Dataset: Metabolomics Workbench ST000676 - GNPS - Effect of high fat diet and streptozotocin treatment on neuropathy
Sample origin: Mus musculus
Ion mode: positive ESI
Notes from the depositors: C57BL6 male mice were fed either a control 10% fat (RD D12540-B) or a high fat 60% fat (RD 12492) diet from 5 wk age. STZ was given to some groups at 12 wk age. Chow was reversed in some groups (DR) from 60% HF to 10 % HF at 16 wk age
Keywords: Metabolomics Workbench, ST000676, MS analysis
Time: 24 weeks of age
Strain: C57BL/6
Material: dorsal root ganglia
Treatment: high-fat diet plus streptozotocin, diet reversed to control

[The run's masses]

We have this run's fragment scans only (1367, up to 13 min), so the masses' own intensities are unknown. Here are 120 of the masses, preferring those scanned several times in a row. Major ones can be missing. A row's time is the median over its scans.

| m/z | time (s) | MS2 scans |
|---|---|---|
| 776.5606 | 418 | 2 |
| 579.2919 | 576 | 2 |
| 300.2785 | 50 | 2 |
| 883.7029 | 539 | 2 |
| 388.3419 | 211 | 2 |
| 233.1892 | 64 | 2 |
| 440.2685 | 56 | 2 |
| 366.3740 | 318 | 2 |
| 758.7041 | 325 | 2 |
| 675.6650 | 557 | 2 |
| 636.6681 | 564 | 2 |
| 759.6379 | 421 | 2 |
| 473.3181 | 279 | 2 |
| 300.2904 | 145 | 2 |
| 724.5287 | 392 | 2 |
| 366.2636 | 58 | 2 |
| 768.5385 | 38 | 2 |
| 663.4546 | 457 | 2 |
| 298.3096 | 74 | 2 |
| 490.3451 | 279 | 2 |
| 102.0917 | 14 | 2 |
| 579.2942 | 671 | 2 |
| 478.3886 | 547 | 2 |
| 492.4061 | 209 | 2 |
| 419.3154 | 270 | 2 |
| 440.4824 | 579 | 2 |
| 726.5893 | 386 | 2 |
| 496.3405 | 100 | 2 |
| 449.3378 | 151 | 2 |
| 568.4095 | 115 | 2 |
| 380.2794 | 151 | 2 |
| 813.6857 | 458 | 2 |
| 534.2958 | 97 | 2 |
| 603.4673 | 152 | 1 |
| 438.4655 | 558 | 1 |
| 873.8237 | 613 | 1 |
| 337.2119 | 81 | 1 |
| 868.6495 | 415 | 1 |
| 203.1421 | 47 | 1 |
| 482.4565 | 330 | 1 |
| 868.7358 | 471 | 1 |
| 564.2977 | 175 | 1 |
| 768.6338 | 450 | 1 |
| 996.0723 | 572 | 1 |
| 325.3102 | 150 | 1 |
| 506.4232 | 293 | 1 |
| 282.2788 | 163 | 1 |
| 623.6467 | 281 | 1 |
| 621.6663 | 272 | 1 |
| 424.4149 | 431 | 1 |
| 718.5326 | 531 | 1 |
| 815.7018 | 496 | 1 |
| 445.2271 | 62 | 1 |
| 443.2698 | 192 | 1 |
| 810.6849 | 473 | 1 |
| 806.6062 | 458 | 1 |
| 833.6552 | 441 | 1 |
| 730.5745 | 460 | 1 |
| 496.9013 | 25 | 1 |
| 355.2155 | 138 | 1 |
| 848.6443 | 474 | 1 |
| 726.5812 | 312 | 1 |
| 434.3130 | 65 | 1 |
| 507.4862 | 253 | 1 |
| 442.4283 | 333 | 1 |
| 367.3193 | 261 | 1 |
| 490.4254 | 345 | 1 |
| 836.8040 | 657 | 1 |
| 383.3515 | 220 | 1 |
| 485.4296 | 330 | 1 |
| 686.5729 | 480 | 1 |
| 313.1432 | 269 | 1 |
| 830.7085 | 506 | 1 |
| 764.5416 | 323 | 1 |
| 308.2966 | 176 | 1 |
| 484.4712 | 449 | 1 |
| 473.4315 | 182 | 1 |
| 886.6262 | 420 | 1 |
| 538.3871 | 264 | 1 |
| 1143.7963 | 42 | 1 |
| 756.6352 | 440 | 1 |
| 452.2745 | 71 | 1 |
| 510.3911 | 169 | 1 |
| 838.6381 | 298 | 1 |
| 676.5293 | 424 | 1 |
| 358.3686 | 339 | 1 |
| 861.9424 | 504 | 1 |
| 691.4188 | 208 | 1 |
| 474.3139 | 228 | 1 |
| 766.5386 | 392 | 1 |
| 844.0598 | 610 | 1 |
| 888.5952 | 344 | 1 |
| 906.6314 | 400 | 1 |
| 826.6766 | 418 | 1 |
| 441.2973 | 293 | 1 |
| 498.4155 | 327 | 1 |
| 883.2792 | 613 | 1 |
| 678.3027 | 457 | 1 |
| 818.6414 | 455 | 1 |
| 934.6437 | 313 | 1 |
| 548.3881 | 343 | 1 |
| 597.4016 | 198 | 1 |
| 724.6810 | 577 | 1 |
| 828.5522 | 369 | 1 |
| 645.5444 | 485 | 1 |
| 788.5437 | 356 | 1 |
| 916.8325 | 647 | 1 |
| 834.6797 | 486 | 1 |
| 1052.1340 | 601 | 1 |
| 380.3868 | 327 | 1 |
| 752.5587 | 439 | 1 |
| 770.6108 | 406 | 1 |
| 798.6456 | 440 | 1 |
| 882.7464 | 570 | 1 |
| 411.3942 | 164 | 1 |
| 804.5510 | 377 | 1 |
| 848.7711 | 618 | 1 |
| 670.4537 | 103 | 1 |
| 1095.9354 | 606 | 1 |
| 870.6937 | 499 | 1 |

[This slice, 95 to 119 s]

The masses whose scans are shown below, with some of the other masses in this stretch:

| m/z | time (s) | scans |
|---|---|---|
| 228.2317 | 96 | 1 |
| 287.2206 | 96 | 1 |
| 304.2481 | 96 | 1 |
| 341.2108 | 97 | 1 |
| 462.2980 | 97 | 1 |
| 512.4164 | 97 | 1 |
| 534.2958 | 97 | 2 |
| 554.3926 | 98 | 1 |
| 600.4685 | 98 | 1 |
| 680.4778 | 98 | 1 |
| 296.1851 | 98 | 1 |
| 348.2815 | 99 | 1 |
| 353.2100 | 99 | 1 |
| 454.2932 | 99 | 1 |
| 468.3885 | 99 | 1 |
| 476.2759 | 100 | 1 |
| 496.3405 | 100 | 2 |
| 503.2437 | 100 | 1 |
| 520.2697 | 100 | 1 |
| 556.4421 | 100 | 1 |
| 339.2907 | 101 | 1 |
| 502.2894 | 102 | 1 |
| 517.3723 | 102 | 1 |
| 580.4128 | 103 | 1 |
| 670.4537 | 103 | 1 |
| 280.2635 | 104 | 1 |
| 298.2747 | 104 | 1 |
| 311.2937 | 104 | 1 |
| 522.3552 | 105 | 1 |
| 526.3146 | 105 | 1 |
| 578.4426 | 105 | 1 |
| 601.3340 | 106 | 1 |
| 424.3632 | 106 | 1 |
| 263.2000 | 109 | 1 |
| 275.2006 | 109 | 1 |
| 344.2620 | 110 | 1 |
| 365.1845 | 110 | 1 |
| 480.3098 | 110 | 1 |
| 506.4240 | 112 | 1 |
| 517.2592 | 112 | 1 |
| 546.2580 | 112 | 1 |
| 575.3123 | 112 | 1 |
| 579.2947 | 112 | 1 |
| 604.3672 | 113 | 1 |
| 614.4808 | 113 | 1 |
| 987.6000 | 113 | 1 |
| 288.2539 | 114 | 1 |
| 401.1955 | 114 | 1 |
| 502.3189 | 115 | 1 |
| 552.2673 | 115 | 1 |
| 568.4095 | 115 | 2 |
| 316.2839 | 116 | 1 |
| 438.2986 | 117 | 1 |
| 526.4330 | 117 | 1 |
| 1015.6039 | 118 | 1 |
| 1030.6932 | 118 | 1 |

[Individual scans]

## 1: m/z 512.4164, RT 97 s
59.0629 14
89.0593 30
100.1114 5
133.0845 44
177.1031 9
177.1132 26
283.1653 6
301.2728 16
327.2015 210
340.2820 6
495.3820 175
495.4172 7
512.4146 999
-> Ion formula probably C26H58NO8+. A better scan would help confirm this.

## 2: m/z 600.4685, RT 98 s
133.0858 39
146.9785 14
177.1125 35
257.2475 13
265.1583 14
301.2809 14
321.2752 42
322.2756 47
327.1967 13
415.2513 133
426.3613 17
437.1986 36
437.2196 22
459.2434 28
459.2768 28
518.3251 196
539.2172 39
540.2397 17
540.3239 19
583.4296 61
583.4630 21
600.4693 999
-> Composition C30H66NO10+; not identified further.

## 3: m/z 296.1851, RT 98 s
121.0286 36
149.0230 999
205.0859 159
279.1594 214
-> [M+NH4]+ of C16H22O4; a weak lead is Dibutyl phthalate, CCCCOC(=O)c1ccccc1C(=O)OCCCC or something close to it. Class: Benzene and substituted derivatives.
Fragment ions:
- 149.0230 C8H5O3+
- 279.1594 C16H23O4+ loss of NH3

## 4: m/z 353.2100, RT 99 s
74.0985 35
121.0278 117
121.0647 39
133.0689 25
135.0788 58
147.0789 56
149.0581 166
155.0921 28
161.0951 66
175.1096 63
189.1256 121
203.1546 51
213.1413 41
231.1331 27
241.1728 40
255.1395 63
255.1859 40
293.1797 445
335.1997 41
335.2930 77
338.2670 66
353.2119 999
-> Ion formula probably C23H29O3+. A better scan would help confirm this.

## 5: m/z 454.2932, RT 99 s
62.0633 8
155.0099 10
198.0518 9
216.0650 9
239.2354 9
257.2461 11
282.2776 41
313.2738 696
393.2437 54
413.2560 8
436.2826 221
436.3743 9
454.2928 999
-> Lipid: LPE 16:0 (C21H44NO7P, [M+H]+).
Fragment ions:
- 282.2776 C18H36NO+ loss of C3H9O6P
- 313.2738 C19H37O3+ loss of C2H8NO4P
- 436.2826 C21H43NO6P+ loss of H2O
- 454.2928 C21H45NO7P+ (precursor)

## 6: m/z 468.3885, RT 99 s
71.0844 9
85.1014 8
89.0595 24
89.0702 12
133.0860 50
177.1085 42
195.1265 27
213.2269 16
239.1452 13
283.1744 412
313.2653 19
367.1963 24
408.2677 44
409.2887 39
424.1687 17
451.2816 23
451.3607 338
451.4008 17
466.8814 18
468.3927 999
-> Precursor loses NH3 to 451.3607. Small ions: 133.0860 C6H13O3+, 89.0595 C4H9O2+.

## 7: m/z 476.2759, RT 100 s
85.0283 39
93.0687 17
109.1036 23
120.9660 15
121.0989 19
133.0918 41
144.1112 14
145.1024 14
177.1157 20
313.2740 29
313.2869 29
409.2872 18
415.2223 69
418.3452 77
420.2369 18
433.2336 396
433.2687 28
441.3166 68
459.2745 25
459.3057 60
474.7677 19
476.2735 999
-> Appears at about the same time as scan 5, and the two masses fit one molecule, C21H44NO7P, as [M+H]+ there and [M+Na]+ here. Tentatively the lipid LPE 16:0 (C21H44NO7P, [M+Na]+).
Fragment ions:
- 85.0283 C4H5O2+
- 93.0687 C7H9+
- 313.2740 C19H37O3+ loss of C2H7NNaO4P
- 415.2223 C19H37NaO6P+ loss of C2H7NO
- 433.2336 C19H39NaO7P+ loss of C2H5N
- 433.2687 C20H43NaO6P+ loss of HNCO
- 476.2735 C21H44NNaO7P+ (precursor)

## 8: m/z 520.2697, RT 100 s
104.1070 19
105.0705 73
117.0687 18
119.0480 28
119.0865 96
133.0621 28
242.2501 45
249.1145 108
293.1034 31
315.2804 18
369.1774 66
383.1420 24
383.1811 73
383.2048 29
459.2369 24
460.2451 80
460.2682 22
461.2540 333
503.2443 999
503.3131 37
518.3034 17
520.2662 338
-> Ion formula probably C31H38NO6+.
Fragment ions:
- 105.0705 C8H9+
- 249.1145 C17H15NO+•
- 460.2451 C29H34NO4+ loss of C2H4O2
- 461.2540 C29H35NO4+•
- 503.2443 C31H35O6+ loss of NH3
- 520.2662 C31H38NO6+ (precursor)

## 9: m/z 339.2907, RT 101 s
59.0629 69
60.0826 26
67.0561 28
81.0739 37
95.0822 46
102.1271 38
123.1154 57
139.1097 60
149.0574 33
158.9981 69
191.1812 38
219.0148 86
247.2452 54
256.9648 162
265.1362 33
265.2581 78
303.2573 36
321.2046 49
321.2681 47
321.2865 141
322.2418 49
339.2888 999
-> Ion formula probably C21H39O3+. A better scan would help confirm this.

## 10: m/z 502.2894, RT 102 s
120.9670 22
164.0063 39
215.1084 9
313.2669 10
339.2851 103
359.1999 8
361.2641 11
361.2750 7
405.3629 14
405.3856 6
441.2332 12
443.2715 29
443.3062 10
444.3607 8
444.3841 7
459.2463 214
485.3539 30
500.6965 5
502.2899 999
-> Tentatively the lipid LPE 18:1 (C23H46NO7P, [M+Na]+). A better scan would help confirm this.
Fragment ions:
- 339.2851 C19H40NaO3+ loss of C4H6NO4P
- 459.2463 C21H41NaO7P+ loss of C2H5N
- 502.2899 C23H46NNaO7P+ (precursor)

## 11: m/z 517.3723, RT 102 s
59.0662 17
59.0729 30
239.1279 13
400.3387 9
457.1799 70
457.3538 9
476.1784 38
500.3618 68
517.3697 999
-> Ion formula probably C26H54NaO8+. Another ion of the same compound would help confirm this.

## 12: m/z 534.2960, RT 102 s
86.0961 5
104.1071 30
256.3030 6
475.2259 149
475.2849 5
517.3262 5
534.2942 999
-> Composition C24H50KNO7P+; not identified further. Another ion of the same compound would help confirm this.

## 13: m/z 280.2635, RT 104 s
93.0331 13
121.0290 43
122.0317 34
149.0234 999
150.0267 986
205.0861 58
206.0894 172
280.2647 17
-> Composition C18H34NO+; not identified further. Another ion of the same compound would help confirm this. Some main peaks are unassigned, so the spectrum may be mixed.

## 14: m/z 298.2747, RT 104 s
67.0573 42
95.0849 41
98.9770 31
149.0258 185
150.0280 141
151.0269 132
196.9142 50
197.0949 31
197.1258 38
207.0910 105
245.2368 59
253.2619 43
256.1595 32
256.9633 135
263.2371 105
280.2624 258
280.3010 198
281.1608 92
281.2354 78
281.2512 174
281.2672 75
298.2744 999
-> Composition C18H36NO2+; not identified further.

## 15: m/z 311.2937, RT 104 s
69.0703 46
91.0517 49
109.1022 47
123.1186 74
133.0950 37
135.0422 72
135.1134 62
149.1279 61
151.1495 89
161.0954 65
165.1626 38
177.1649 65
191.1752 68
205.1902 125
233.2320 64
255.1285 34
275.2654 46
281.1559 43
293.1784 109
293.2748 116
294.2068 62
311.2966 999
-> Small ions: 69.0703 C5H9+.

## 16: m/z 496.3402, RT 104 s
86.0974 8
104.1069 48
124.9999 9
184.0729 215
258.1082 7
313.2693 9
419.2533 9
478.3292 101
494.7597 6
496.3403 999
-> lysophosphatidylcholine; LPC 16:0; C24H50NO7P; [M+H]+. Branching and the place of the chain on the backbone are not determined.
Fragment ions:
- 104.1069 C5H14NO+
- 124.9999 C2H6O4P+
- 184.0729 C5H15NO4P+
- 478.3292 C24H49NO6P+ loss of H2O
- 496.3403 C24H51NO7P+ (precursor)

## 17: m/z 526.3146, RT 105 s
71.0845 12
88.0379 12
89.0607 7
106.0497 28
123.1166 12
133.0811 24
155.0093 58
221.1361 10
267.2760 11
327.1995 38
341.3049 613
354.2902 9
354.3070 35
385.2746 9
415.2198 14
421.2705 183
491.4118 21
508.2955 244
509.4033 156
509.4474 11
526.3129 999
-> Composition C24H49NO9P+; not identified further. Class: Glycerophospholipids.
Fragment ions:
- 106.0497 C3H8NO3+
- 155.0093 C3H8O5P+
- 341.3049 C21H41O3+ loss of C3H8NO6P
- 421.2705 C21H42O6P+ loss of C3H7NO3
- 526.3129 C24H49NO9P+ (precursor)

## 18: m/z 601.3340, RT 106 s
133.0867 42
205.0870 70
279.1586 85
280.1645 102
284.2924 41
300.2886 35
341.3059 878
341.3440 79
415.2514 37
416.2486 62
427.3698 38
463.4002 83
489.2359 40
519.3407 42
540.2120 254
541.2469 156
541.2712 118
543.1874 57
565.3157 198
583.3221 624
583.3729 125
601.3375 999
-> Probably LPI 18:0, C27H53O12P, as [M+H]+.
Fragment ions:
- 133.0867 C6H13O3+
- 205.0870 C12H13O3+
- 279.1586 C16H23O4+
- 341.3059 C21H41O3+
- 565.3157 C27H50O10P+ loss of 2 H2O
- 583.3221 C27H52O11P+ loss of H2O
- 601.3375 C27H54O12P+ (precursor)

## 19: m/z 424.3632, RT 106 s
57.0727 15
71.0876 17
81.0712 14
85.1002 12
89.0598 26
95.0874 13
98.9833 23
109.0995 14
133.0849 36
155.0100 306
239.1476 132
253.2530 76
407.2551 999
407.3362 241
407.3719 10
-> Ion formula probably C22H50NO6+. Another ion of the same compound would help confirm this. Some main peaks are unassigned, so the spectrum may be mixed.

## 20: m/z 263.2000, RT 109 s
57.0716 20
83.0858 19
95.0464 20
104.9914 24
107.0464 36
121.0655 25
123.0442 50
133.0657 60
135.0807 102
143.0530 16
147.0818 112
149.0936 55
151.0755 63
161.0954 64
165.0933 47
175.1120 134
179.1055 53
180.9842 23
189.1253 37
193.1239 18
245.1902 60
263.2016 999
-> Ion C17H27O2+, likely [M+H]+ of C17H26O2; structure open.
Fragment ions:
- 83.0858 C6H11+ loss of C11H16O2
- 121.0655 C8H9O+ loss of C9H18O
- 123.0442 C7H7O2+ loss of C10H20
- 133.0657 C9H9O+ loss of C8H18O
- 135.0807 C9H11O+ loss of C8H16O
- 151.0755 C9H11O2+ loss of C8H16
- 161.0954 C11H13O+ loss of C6H14O
- 175.1120 C12H15O+ loss of C5H12O
- 179.1055 C11H15O2+ loss of C6H12
- 245.1902 C17H25O+ loss of H2O
- 263.2016 C17H27O2+ (precursor)

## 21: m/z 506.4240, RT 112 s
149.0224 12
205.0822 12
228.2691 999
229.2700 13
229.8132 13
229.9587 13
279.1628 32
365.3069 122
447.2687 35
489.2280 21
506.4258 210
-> Ion formula probably C31H56NO4+.
Fragment ions:
- 228.2691 C15H34N+
- 365.3069 C23H41O3+ loss of C8H15NO

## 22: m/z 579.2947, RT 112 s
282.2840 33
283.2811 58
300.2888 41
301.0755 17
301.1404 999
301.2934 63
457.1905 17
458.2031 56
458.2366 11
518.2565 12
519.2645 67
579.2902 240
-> Composition C32H44NaO8+; not identified further. A better scan would help confirm this.
Fragment ions:
- 301.1404 C16H22NaO4+
- 579.2902 C32H44NaO8+ (precursor)

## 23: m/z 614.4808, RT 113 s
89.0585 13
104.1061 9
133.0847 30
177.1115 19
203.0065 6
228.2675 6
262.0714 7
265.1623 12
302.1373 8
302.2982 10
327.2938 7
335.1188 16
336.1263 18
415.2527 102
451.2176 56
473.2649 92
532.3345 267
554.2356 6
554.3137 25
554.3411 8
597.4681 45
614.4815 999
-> Ion C31H68NO10+, likely [M+NH4]+ of C31H64O10; structure open.

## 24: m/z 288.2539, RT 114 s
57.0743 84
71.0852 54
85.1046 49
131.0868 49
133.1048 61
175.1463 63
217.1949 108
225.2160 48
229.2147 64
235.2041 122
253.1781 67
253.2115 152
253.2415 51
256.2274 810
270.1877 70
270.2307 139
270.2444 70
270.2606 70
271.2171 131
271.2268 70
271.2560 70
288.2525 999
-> Ion C16H34NO3+, likely [M+H]+ of C16H33NO3; structure open.
Fragment ions:
- 71.0852 C5H11+
- 217.1949 C16H25+
- 229.2147 C14H29O2+ loss of C2H5NO
- 235.2041 C16H27O+ loss of 2 H2O + NH3
- 256.2274 C15H30NO2+ loss of CH4O
- 271.2268 C16H31O3+ loss of NH3
- 288.2525 C16H34NO3+ (precursor)

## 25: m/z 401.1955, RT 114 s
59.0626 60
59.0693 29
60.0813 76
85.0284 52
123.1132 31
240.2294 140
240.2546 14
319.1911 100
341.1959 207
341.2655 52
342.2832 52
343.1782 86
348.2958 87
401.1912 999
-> Small ions: 85.0284 C4H5O2+, 60.0813 C3H10N+. Possible markers: 85.0284 (the acylcarnitine marker).

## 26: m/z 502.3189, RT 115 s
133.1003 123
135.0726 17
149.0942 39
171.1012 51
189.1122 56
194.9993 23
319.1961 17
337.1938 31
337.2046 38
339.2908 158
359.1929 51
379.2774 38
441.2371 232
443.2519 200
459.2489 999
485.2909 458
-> Precursor loses NH3 to 485.2909. Small ions: 133.1003 C10H13+.

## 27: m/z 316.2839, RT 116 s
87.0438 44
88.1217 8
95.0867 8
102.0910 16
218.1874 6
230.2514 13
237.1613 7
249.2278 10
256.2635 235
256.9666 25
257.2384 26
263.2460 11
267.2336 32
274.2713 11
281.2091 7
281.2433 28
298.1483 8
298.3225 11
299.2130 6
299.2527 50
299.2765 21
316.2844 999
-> Precursor loses C2H4O2 to 256.2635. Small ions: 87.0438 C4H7O2+.

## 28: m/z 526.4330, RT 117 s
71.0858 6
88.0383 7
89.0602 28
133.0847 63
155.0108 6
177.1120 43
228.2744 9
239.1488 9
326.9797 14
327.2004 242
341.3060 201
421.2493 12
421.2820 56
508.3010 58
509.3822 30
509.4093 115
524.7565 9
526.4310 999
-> Composition C27H60NO8+; not identified further. A better scan would help confirm this.

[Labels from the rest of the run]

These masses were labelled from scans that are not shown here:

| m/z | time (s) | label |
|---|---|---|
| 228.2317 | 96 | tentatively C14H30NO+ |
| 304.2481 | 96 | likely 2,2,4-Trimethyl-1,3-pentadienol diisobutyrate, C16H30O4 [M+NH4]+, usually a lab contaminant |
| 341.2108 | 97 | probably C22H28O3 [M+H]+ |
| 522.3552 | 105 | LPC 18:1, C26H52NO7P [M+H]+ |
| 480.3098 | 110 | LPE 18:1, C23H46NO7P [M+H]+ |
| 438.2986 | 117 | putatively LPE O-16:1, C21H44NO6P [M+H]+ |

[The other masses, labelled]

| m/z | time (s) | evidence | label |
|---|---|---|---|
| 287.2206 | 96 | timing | probably [M+H]+ of the molecule that gives 304.2481 (C16H30O4), usually a lab contaminant |
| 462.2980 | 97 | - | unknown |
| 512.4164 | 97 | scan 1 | tentatively C26H58NO8+, in a PEG-type series, so probably a contaminant |
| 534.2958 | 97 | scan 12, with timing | probably [M+K]+ of the molecule that gives 496.3405 (LPC 16:0) |
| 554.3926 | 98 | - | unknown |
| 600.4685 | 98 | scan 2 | probably C30H66NO10+, in a PEG-type series, so probably a contaminant |
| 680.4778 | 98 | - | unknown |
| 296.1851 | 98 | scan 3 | tentatively Dibutyl phthalate or an isomer, C16H22O4 [M+NH4]+, usually a lab contaminant |
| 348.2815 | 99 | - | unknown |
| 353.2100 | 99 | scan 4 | tentatively C23H29O3+ |
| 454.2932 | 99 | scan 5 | LPE 16:0, C21H44NO7P [M+H]+ |
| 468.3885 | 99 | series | likely a PEG-type polymer or detergent, in a series with steps of C2H4O |
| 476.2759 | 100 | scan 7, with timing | probably [M+Na]+ of the molecule that gives 454.2932 (LPE 16:0) |
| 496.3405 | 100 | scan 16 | LPC 16:0, C24H50NO7P [M+H]+ |
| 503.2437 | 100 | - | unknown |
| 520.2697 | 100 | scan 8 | tentatively C31H38NO6+ |
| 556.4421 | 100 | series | likely a PEG-type polymer or detergent, in a series with steps of C2H4O |
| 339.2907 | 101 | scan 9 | tentatively C21H39O3+ |
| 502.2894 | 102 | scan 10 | tentatively LPE 18:1, C23H46NO7P [M+Na]+ |
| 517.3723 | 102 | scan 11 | tentatively C26H54NaO8+ |
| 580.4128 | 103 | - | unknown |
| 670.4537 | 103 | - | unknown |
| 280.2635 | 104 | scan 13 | probably C18H34NO+ (the spectrum may be mixed) |
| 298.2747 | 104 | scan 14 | probably C18H36NO2+ |
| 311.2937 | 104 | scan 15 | unknown |
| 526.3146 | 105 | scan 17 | C24H49NO9P+ |
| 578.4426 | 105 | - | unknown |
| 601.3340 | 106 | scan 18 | likely LPI 18:0, C27H53O12P [M+H]+ |
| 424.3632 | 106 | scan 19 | tentatively C22H50NO6+ (the spectrum may be mixed), in a PEG-type series, so probably a contaminant |
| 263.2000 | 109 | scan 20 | probably C17H26O2 [M+H]+ |
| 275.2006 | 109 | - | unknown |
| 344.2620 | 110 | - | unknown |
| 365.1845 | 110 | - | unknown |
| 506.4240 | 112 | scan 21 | tentatively C31H56NO4+ |
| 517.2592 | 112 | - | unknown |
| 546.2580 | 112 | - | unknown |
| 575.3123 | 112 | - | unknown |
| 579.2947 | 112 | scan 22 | probably C32H44NaO8+ |
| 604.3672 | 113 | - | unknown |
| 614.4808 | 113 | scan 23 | probably C31H64O10 [M+NH4]+ |
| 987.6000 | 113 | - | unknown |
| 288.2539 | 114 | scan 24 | probably C16H33NO3 [M+H]+ |
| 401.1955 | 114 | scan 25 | unknown |
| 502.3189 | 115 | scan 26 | unknown |
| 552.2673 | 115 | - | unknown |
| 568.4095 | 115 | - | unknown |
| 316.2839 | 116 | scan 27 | unknown |
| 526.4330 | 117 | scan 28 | probably C27H60NO8+ |
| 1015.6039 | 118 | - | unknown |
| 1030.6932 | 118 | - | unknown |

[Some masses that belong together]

- At 96 s, 2 masses probably come from one molecule, likely 2,2,4-Trimethyl-1,3-pentadienol diisobutyrate (C16H30O4), usually a lab contaminant: 304.2481 [M+NH4]+ and 287.2206 [M+H]+.
- At 99 s, 2 masses probably come from one molecule, LPE 16:0 (C21H44NO7P): 454.2932 [M+H]+ and 476.2759 [M+Na]+.
- At 100 s, 2 masses probably come from one molecule, LPC 16:0 (C24H50NO7P): 496.3405 [M+H]+ and 534.2958 [M+K]+.